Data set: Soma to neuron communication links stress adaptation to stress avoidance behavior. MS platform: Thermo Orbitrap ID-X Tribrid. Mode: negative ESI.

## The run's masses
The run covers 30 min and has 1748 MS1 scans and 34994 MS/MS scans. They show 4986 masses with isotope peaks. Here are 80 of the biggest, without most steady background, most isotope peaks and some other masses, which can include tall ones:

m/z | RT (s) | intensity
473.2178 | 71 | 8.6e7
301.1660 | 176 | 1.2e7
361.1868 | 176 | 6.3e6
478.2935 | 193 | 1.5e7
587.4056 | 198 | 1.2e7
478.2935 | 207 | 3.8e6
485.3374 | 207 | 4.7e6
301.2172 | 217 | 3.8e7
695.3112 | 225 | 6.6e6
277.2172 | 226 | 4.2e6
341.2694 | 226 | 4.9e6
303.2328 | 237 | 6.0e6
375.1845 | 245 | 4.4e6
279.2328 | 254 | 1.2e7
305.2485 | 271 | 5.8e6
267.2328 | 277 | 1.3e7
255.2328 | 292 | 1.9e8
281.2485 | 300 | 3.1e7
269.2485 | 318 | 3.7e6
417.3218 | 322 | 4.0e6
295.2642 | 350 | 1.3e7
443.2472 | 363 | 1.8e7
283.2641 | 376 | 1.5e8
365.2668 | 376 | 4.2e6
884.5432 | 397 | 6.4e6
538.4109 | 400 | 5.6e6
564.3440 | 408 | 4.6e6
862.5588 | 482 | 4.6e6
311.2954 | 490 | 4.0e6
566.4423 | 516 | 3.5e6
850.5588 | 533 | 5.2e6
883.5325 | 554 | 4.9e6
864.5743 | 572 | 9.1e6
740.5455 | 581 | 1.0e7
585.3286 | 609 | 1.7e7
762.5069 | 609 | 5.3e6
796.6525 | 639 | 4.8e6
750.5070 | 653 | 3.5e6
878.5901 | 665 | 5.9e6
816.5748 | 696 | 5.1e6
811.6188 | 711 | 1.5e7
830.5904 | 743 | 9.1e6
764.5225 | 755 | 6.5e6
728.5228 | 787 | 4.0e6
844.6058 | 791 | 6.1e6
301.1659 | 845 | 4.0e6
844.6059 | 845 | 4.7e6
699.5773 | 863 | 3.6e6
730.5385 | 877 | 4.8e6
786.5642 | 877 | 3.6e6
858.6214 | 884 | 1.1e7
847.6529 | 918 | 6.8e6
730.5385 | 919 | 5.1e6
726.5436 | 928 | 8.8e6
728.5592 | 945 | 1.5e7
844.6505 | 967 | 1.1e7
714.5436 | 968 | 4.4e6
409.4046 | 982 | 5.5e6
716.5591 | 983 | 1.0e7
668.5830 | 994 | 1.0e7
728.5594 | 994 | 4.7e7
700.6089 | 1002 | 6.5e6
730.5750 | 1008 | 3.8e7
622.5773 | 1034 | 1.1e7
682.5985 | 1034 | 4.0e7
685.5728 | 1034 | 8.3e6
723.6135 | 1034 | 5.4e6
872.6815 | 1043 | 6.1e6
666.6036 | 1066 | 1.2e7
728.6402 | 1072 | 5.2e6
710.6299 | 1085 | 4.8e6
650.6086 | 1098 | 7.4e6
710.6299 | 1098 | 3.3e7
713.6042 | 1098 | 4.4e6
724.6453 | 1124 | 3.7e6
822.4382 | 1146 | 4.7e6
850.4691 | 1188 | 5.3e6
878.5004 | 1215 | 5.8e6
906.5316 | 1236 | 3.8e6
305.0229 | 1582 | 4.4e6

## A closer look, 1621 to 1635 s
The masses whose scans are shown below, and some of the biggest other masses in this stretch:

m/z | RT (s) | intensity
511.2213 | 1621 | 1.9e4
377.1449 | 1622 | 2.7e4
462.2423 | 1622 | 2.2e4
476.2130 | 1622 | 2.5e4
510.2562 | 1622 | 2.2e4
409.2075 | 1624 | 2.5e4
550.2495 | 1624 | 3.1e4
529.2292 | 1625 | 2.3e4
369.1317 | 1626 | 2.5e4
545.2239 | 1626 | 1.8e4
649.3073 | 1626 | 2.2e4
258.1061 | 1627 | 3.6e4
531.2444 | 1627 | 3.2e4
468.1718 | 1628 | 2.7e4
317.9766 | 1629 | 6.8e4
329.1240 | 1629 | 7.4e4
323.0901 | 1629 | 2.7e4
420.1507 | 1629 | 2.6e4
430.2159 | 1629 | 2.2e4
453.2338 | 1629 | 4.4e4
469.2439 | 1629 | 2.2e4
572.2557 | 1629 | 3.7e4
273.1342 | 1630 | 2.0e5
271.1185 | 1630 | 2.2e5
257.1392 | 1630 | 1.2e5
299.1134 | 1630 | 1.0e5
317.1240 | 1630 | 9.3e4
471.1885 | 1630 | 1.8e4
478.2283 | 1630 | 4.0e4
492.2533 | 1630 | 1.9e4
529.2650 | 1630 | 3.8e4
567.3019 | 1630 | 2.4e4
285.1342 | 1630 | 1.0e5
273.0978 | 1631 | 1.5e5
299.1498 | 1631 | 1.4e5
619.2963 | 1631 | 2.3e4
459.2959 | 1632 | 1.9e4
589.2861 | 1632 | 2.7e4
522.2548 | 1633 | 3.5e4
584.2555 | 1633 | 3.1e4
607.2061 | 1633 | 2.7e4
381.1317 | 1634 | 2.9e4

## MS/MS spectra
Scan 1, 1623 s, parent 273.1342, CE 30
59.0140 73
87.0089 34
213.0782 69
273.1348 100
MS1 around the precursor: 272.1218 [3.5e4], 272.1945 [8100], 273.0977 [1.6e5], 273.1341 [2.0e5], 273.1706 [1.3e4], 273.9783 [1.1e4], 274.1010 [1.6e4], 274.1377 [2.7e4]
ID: Fragments: 87.0089 C3H3O3-, 59.0140 C2H3O2-. Composition C13H21O6-; not identified further.

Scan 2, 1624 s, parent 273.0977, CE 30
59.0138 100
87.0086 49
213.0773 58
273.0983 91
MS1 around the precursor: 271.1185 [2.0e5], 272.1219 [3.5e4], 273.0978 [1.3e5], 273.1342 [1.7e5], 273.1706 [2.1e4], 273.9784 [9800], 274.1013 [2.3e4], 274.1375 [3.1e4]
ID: Composition C12H17O7-; not identified further.

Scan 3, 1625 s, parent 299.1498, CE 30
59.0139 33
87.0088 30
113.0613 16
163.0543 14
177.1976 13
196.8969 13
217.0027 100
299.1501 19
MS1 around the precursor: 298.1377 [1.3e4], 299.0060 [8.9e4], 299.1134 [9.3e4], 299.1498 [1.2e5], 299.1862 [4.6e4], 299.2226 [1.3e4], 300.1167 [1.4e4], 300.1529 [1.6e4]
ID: Ion formula probably C15H23O6-. This ion alone may not settle the call. The spectrum may be mixed.

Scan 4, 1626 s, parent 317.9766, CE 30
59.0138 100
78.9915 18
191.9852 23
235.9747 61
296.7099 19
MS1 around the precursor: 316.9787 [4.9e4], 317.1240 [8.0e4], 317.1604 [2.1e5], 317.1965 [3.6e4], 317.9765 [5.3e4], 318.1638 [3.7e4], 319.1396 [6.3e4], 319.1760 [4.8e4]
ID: Likely salt cluster ion: C6H11NO8PNaK-. This scan alone may not settle the call. The spectrum may be mixed.

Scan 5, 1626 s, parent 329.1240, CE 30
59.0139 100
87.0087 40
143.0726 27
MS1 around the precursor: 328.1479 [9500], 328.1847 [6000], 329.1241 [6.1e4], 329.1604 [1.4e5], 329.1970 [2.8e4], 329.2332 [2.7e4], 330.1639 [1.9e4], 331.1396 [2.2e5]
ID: Ion formula probably C15H21O8-. This scan alone may not settle the call. The spectrum may be mixed.

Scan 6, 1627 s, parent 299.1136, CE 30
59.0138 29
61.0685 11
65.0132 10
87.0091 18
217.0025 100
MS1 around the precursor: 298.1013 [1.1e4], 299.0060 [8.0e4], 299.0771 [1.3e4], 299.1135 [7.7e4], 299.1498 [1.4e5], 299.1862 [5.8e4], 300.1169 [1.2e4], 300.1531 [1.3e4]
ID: Ion formula probably C14H19O7-. This ion alone may not settle the call. Much of the strong signal is not assigned to this ion. The spectrum may be mixed.

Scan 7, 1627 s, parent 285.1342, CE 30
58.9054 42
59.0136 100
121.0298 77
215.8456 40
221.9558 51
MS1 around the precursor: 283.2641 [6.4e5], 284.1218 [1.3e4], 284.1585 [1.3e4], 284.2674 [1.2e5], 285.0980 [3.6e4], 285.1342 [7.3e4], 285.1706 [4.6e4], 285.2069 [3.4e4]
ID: Fragment formulas: 121.0298 C7H5O2-, 59.0136 C2H3O2-. Ion formula probably C14H21O6-. The spectrum may be mixed.

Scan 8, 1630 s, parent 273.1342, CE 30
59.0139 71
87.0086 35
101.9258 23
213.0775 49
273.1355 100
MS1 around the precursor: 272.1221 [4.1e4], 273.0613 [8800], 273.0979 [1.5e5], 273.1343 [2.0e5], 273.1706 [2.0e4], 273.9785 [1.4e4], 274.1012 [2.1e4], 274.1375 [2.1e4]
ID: Assigned product ions: 213.0775 C10H13O5-, 87.0086 C3H3O3-, 59.0139 C2H3O2-. Ion formula probably C13H21O6-.

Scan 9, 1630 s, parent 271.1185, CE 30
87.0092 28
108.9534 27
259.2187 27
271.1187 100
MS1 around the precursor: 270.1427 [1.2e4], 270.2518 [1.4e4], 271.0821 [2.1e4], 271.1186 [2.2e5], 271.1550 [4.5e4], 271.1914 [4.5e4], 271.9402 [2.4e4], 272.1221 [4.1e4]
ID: Composition C13H19O6-; not identified further. This scan alone may not settle the call.

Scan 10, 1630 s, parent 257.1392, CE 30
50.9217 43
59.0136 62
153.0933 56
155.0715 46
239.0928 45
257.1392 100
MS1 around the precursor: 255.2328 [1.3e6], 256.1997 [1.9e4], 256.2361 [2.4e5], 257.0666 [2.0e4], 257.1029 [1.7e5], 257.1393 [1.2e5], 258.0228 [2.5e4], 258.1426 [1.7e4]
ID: Ion formula probably C13H21O5-. The spectrum may be mixed.

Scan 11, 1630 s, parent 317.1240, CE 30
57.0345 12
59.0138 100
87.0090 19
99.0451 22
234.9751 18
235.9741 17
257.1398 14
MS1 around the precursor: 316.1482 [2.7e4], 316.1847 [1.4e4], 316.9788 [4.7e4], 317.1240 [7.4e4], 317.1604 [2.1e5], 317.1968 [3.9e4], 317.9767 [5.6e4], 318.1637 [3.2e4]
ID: Ion formula probably C14H21O8-. This spectrum alone may not be enough to confirm it. The spectrum may be mixed.

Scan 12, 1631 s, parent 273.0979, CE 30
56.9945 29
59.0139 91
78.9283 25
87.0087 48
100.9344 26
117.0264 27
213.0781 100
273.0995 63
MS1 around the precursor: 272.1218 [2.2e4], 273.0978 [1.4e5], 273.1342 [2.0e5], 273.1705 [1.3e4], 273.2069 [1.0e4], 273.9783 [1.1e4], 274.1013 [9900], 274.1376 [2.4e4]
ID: Precursor loses C2H4O2 to 213.0781. Composition C12H17O7-; not identified further. This scan alone may not settle the call. The spectrum may be mixed.

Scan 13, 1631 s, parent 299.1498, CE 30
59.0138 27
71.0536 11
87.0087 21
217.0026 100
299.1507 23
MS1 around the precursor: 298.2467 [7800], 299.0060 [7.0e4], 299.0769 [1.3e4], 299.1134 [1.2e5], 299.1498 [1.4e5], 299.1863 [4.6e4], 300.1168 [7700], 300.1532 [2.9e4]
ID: Ion formula probably C15H23O6-. This ion alone may not settle the call. Much of the strong signal is not assigned to this ion. The spectrum may be mixed.

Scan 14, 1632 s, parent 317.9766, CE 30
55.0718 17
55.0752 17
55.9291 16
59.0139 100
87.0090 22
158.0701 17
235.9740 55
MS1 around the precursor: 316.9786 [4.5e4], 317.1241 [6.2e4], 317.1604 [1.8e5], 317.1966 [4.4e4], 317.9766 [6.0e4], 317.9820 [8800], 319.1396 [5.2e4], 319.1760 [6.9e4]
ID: Likely salt cluster ion: C6H11NO8PNaK-. The spectrum may be mixed.

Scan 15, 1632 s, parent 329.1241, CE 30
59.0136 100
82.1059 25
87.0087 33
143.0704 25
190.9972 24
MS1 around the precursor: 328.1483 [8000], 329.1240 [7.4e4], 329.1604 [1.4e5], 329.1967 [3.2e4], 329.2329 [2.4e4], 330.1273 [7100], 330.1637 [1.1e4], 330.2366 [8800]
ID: Assigned product ions: 87.0087 C3H3O3-, 59.0136 C2H3O2-. Ion formula probably C15H21O8-. The spectrum may be mixed.

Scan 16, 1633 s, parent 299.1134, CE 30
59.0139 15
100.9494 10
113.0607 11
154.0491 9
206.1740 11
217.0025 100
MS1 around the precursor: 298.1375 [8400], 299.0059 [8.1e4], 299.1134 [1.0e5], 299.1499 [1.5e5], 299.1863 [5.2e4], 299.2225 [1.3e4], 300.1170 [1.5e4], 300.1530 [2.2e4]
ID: Ion formula probably C14H19O7-. This ion alone may not settle the call. Much of the strong signal is not assigned to this ion. The spectrum may be mixed.

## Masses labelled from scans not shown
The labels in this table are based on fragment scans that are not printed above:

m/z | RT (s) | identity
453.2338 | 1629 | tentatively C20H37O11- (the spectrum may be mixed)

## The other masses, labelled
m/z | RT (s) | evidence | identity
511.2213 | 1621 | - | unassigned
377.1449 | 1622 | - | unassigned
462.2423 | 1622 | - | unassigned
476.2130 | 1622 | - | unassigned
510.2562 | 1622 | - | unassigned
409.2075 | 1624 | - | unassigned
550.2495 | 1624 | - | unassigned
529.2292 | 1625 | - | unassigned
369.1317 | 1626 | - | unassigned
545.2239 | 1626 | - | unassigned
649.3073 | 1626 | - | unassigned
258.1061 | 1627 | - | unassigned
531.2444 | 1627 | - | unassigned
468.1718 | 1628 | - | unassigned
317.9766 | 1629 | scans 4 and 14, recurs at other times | probably a salt cluster ion (perhaps background, or a peak's tail)
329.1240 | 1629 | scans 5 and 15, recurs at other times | tentatively C15H21O8- (the spectrum may be mixed) (perhaps background, or a peak's tail)
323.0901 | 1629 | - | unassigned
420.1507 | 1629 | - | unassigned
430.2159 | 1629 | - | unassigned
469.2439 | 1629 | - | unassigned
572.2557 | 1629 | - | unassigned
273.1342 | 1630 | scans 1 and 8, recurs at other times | C13H21O6- (perhaps background, or a peak's tail)
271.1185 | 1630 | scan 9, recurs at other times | probably C13H19O6- (perhaps background, or a peak's tail)
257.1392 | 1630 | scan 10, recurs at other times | tentatively C13H21O5- (the spectrum may be mixed) (perhaps background, or a peak's tail)
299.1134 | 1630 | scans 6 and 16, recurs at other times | tentatively C14H19O7- (the spectrum may be mixed) (perhaps background, or a peak's tail)
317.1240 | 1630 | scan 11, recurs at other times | tentatively C14H21O8- (the spectrum may be mixed) (perhaps background, or a peak's tail)
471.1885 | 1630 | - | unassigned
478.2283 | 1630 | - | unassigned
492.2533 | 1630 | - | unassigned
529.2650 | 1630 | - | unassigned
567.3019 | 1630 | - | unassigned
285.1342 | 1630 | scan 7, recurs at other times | tentatively C14H21O6- (the spectrum may be mixed) (perhaps background, or a peak's tail)
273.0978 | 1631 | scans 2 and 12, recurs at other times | C12H17O7- (perhaps background, or a peak's tail)
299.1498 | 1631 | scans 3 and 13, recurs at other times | tentatively C15H23O6- (the spectrum may be mixed) (perhaps background, or a peak's tail)
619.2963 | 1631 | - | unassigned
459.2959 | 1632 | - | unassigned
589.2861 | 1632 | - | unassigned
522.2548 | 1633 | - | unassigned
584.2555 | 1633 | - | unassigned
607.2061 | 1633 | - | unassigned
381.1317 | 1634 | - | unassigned